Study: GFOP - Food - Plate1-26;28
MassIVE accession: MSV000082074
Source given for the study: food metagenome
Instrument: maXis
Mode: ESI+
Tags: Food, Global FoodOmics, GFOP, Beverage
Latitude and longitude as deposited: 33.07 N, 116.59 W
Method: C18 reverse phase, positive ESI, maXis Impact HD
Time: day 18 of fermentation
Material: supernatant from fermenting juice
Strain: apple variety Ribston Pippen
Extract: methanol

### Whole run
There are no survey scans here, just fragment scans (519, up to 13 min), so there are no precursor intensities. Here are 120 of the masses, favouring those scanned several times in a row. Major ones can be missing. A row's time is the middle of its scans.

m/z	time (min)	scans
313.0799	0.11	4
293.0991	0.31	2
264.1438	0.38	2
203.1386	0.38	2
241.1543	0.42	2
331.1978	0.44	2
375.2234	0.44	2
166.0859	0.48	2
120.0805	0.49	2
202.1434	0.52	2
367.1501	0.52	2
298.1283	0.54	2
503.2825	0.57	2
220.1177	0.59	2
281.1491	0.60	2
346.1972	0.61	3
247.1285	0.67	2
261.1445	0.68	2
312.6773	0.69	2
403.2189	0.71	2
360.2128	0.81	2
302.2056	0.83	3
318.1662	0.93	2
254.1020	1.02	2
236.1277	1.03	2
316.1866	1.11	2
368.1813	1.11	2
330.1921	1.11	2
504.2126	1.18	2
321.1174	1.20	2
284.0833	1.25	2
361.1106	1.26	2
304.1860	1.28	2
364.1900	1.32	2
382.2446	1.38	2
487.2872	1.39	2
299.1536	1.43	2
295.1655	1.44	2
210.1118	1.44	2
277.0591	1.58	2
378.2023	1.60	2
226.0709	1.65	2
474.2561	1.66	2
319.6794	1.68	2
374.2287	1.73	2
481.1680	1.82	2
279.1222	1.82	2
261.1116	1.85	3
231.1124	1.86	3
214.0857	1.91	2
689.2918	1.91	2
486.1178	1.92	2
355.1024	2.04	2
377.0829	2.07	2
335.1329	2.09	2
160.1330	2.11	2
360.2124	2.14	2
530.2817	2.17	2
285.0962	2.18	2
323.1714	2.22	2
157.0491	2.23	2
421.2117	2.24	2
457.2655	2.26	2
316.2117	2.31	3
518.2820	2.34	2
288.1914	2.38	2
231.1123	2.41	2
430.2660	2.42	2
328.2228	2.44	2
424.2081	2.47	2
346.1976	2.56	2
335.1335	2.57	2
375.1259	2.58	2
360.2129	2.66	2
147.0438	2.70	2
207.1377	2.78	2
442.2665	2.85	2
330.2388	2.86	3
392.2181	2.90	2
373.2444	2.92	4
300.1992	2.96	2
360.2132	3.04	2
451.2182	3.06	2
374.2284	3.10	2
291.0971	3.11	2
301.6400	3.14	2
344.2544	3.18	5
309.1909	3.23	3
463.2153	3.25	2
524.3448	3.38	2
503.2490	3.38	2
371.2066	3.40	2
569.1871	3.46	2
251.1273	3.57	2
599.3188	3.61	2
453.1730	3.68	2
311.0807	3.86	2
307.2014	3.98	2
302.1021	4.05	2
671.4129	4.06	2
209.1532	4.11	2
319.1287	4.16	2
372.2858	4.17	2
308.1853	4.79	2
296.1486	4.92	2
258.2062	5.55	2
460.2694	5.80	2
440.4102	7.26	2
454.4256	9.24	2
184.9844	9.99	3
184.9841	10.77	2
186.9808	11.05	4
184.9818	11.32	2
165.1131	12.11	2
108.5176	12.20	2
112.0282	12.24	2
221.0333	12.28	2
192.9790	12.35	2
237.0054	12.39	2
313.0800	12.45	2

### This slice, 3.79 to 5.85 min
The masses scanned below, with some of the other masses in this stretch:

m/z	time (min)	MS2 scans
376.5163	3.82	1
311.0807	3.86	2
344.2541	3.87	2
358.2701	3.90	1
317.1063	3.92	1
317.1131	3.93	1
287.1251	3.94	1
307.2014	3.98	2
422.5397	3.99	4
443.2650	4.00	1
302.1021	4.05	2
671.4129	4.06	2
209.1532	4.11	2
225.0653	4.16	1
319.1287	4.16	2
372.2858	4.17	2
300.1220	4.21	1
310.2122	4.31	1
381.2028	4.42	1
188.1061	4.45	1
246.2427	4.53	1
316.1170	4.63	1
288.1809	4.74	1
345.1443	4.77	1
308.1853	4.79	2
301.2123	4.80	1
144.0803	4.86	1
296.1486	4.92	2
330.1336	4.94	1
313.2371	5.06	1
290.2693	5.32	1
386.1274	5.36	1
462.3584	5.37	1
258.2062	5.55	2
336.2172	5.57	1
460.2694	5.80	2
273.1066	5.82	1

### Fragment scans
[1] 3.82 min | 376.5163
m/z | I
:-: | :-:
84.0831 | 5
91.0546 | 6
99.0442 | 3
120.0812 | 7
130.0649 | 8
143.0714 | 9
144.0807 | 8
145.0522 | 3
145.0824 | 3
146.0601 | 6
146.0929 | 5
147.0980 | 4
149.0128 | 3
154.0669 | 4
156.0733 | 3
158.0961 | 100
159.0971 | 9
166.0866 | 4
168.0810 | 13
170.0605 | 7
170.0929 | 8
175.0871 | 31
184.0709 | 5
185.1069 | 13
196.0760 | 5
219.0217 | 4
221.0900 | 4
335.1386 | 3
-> Small ions: 158.0961 C11H12N+, 144.0807 C10H10N+, 130.0649 C9H8N+, 120.0812 C8H10N+, 91.0546 C7H7+.

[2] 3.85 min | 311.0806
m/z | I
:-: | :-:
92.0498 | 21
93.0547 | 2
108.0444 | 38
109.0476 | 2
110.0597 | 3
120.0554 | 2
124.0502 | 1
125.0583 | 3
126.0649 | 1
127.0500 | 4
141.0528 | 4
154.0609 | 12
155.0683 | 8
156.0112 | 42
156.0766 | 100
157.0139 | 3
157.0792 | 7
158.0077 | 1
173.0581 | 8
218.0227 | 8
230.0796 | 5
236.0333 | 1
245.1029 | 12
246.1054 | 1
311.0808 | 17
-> Likely Sulfadimethoxine, COc1cc(NS(=O)(=O)c2ccc(N)cc2)nc(OC)n1 (C12H14N4O4S, [M+H]+). Class: Benzene and substituted derivatives.
Chance of each structure for C12H14N4O4S [M+H]+:
  Sulfadimethoxine, COc1cc(NS(=O)(=O)c2ccc(N)cc2)nc(OC)n1 79%
  sulphamoprine, COc1cc(OC)nc(NS(=O)(=O)c2ccc(N)cc2)n1 9%
  Sulfadoxine, COc1ncnc(NS(=O)(=O)c2ccc(N)cc2)c1OC 5%
  none of these 7%
Peaks:
  92.0498 = C6H6N+ (*c1ccc(N)cc1)
  108.0444 = C6H6NO+
  154.0609 = C6H8N3O2+ (*Nc1cc(OC)nc(OC)n1)
  156.0112 = C6H6NO2S+ (*S(=O)(=O)c1ccc(N)cc1)
  156.0766 = C6H10N3O2+ (*Nc1cc(OC)nc(OC)n1)
  218.0227 = C6H8N3O4S+ (*S(=O)(=O)Nc1cc(OC)nc(OC)n1)
  245.1029 = C12H13N4O2+ (H2O2S lost)
  311.0808 = C12H15N4O4S+ (precursor)

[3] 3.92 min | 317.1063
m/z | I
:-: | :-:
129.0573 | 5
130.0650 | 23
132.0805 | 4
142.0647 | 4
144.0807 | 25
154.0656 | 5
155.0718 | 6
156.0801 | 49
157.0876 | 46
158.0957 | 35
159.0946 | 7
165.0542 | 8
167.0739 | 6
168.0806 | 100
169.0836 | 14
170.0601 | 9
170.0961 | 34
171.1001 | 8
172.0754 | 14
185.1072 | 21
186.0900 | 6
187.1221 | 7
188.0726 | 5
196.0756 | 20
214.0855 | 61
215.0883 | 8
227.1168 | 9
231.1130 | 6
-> Probably not a sample metabolite as such: calcium adduct ion, CaC14H19N3O3+.

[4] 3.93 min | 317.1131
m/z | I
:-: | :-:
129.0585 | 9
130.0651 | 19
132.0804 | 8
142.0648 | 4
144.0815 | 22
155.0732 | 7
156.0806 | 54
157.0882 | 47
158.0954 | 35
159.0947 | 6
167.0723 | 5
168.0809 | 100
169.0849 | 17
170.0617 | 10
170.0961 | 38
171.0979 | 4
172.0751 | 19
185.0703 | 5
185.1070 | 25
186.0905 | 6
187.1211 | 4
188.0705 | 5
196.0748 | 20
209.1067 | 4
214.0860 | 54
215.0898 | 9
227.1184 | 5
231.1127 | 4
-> Probably not a sample metabolite as such: calcium adduct ion, CaC10H21N4O5+.

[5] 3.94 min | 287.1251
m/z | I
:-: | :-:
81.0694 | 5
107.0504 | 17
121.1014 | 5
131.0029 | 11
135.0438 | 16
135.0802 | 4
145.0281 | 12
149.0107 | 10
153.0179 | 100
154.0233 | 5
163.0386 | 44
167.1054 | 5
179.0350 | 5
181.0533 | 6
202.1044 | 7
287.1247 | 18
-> Probably not a sample metabolite as such: calcium adduct ion, CaC9H24N2O4Na+.

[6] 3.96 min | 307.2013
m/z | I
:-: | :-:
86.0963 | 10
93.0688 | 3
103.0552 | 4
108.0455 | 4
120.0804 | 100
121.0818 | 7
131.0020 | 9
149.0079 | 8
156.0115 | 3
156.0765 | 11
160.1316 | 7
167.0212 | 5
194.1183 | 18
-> Ion C17H27N2O3+, likely [M+H]+ of C17H26N2O3; structure open. Class: Carboxylic acids and derivatives. This scan alone may not settle the call.
Chance of each structure for C17H26N2O3 [M+H]+:
  CCOC(=O)C(CC(C)C)NC(=O)C(N)Cc1ccccc1 (in silico) 18%
  none of these 82%
Peaks:
  86.0963 = C5H12N+
  120.0804 = C8H10N+ (C9H17NO3 lost)
  194.1183 = C11H16NO2+ (C6H11NO lost)

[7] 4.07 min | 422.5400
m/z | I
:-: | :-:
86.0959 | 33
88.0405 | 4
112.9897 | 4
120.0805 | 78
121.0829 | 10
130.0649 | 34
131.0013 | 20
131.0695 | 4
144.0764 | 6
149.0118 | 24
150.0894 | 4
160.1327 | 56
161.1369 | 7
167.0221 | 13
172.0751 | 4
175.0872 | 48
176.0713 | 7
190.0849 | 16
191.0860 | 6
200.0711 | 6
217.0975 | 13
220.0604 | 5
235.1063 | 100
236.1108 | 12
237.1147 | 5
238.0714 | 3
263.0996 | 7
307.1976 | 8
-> Small ions: 144.0764 C5H10N3O2+, 130.0649 C9H8N+, 120.0805 C8H10N+, 86.0959 C5H12N+.

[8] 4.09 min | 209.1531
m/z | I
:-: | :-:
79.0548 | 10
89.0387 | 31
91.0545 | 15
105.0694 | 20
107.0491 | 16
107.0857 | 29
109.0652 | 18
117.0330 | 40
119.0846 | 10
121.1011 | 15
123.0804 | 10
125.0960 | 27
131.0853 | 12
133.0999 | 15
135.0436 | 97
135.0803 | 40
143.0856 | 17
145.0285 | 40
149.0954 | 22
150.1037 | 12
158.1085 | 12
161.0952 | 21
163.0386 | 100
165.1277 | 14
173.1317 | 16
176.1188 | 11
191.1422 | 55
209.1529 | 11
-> Ion C13H21O2+, likely [M+H]+ of C13H20O2; structure open.
Peaks:
  79.0548 = C6H7+ (C7H14O2 lost)
  89.0387 = C7H5+
  91.0545 = C7H7+ (C6H14O2 lost)
  105.0694 = C8H9+ (C5H12O2 lost)
  107.0491 = C7H7O+ (C6H14O lost)
  107.0857 = C8H11+ (C5H10O2 lost)
  109.0652 = C7H9O+ (C6H12O lost)
  119.0846 = C9H11+ (C4H10O2 lost)
  121.1011 = C9H13+ (C4H8O2 lost)
  123.0804 = C8H11O+ (C5H10O lost)
  125.0960 = C8H13O+ (C5H8O lost)
  131.0853 = C10H11+
  135.0803 = C9H11O+ (C4H10O lost)
  143.0856 = C11H11+
  149.0954 = C10H13O+ (C3H8O lost)
  150.1037 = C10H14O+•
  158.1085 = C12H14+•
  161.0952 = C11H13O+
  165.1277 = C11H17O+ (C2H4O lost)
  173.1317 = C13H17+ (2 H2O lost)
  176.1188 = C12H16O+•
  191.1422 = C13H19O+ (H2O lost)
  209.1529 = C13H21O2+ (precursor)

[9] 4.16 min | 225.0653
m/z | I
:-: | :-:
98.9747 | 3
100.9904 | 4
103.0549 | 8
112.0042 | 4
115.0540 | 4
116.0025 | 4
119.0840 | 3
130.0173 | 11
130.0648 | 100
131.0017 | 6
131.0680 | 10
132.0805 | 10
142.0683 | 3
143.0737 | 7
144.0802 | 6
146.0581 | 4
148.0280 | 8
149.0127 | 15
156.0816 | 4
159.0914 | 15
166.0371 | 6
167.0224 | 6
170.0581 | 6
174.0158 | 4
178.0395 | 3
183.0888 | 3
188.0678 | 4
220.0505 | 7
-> Small ions: 159.0914 C10H11N2+, 130.0648 C9H8N+, 103.0549 C8H7+.

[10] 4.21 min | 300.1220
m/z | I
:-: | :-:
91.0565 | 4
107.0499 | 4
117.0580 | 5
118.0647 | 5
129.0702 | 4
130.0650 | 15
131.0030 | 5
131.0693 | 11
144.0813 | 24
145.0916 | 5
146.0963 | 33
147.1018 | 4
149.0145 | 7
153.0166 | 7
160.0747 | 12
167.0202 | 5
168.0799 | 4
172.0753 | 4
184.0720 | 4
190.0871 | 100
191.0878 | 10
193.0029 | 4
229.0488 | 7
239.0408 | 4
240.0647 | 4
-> Ion C17H18NO4+, likely [M+H]+ of C17H17NO4; structure open.
Peaks:
  107.0499 = C7H7O+ (C10H11NO3 lost)
  118.0647 = C8H8N+ (C9H10O4 lost)
  129.0702 = C10H9+ (C7H9NO4 lost)
  130.0650 = C9H8N+ (C8H10O4 lost)
  131.0693 = C6H11O3+ (C11H7NO lost)
  144.0813 = C10H10N+ (C7H8O4 lost)
  146.0963 = C10H12N+ (C7H6O4 lost)
  160.0747 = C10H10NO+ (C7H8O3 lost)
  168.0799 = C12H10N+ (C5H8O4 lost)
  172.0753 = C11H10NO+ (C6H8O3 lost)
  190.0871 = C11H12NO2+ (C6H6O2 lost)
  229.0488 = C13H9O4+ (C4H9N lost)
  240.0647 = C14H10NO3+ (C3H8O lost)

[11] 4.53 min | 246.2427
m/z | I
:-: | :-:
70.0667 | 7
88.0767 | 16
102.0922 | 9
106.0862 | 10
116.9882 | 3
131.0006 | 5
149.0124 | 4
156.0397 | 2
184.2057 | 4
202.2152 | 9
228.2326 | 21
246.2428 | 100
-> Composition C14H32NO2+; not identified further. This scan alone may not settle the call.
Peaks:
  102.0922 = C5H12NO+ (C9H20O lost)
  106.0862 = C4H12NO2+ (C10H20 lost)
  184.2057 = C12H26N+ (C2H6O2 lost)
  202.2152 = C12H28NO+ (C2H4O lost)
  228.2326 = C14H30NO+ (H2O lost)
  246.2428 = C14H32NO2+ (precursor)

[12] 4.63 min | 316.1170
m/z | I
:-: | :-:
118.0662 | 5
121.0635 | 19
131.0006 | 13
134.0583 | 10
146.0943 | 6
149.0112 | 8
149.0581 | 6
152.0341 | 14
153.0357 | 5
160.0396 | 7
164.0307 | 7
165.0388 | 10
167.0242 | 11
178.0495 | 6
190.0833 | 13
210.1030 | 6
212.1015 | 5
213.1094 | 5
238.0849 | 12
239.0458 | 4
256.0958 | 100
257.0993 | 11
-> Ion formula probably C17H18NO5+.
Peaks:
  152.0341 = C7H6NO3+ (C10H12O2 lost)
  160.0396 = C9H6NO2+ (C8H12O3 lost)
  178.0495 = C9H8NO3+ (C8H10O2 lost)
  238.0849 = C15H12NO2+ (C2H6O3 lost)
  256.0958 = C15H14NO3+ (C2H4O2 lost)

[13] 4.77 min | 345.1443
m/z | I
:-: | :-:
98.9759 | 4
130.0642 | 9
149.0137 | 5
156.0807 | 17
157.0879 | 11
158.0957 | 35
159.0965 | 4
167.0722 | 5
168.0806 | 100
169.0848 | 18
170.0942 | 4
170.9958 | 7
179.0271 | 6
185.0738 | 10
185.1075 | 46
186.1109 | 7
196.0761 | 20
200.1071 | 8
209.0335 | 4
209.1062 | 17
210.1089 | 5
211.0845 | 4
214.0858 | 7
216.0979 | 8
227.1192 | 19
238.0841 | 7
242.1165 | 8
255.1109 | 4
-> Small ions: 158.0957 C11H12N+, 156.0807 C11H10N+, 130.0642 C9H8N+.

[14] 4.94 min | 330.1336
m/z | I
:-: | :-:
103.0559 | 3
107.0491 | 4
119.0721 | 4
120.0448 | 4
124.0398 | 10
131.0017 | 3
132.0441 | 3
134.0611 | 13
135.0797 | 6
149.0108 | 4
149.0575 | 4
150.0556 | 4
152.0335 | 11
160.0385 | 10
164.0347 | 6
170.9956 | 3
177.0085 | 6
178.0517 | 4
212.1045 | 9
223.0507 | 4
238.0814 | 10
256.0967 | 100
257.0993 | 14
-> Ion formula probably C18H20NO5+.
Peaks:
  107.0491 = C7H7O+
  120.0448 = C7H6NO+
  124.0398 = C6H6NO2+
  135.0797 = C9H11O+ (C9H9NO4 lost)
  152.0335 = C7H6NO3+ (C11H14O2 lost)
  160.0385 = C9H6NO2+ (C9H14O3 lost)
  164.0347 = C8H6NO3+ (C10H14O2 lost)
  256.0967 = C15H14NO3+ (C3H6O2 lost)

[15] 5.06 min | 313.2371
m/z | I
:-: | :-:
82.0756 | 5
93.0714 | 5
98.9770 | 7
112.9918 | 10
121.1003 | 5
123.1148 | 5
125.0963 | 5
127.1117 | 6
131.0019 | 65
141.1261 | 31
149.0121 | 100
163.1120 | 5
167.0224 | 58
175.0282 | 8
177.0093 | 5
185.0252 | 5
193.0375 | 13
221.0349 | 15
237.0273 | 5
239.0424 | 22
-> Small ions: 127.1117 C8H15O+, 125.0963 C8H13O+, 121.1003 C9H13+.

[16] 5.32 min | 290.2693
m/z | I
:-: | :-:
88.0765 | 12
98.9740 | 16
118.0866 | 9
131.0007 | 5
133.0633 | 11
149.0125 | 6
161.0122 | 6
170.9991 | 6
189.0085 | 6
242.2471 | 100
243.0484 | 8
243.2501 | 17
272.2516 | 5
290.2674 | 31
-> Ion formula probably C16H36NO3+. This scan alone may not settle the call.
Peaks:
  88.0765 = C4H10NO+
  118.0866 = C5H12NO2+ (C11H24O lost)
  242.2471 = C15H32NO+ (CH4O2 lost)
  290.2674 = C16H36NO3+ (precursor)

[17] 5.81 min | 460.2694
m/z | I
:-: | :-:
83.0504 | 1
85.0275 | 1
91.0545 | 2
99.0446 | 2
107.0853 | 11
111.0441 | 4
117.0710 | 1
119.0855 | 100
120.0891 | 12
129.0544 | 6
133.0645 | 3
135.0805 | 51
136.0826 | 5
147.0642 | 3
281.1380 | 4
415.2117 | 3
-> Small ions: 135.0805 C9H11O+, 119.0855 C9H11+, 107.0853 C8H11+. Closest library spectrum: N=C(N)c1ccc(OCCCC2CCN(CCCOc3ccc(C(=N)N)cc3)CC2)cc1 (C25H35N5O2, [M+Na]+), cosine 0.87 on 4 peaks; too weak to name it.

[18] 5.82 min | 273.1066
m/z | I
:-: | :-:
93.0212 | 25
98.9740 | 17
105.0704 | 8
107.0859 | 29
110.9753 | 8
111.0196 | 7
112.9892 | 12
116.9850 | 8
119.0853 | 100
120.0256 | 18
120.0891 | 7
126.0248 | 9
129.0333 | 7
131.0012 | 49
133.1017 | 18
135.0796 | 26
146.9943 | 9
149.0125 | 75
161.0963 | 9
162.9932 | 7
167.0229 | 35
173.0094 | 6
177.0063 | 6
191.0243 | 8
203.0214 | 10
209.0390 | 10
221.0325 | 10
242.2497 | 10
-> Small ions: 133.1017 C10H13+, 119.0853 C9H11+, 107.0859 C8H11+, 105.0704 C8H9+.

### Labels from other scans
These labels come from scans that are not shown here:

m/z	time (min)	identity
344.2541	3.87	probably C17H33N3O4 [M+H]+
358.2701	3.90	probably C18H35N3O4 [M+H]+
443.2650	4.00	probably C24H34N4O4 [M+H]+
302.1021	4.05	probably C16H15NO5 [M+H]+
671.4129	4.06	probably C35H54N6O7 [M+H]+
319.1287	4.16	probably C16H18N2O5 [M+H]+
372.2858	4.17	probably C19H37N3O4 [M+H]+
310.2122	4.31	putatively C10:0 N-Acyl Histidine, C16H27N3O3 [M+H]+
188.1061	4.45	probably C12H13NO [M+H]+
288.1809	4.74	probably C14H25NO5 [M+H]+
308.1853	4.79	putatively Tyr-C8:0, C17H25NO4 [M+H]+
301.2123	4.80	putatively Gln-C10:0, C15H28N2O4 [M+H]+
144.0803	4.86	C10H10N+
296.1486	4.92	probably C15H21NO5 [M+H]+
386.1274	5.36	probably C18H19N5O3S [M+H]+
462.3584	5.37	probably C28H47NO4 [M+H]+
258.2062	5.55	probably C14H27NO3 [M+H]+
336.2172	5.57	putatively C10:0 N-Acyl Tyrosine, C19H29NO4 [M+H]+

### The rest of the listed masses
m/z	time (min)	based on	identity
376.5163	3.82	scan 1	not assigned
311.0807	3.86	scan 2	likely Sulfadimethoxine, C12H14N4O4S [M+H]+, often an added standard
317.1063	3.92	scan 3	probably a calcium adduct ion
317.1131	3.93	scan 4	probably a calcium adduct ion
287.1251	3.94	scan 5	probably a calcium adduct ion
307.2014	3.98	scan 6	probably C17H26N2O3 [M+H]+
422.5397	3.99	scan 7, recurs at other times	not assigned (perhaps background, or a peak's tail)
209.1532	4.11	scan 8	probably C13H20O2 [M+H]+
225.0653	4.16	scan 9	not assigned
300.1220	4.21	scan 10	probably C17H17NO4 [M+H]+
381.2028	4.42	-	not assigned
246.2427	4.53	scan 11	probably C14H32NO2+
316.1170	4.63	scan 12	tentatively C17H18NO5+
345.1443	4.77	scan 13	not assigned
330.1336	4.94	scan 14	tentatively C18H20NO5+
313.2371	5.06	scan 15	not assigned
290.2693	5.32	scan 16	tentatively C16H36NO3+
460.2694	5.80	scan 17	not assigned
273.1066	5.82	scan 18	not assigned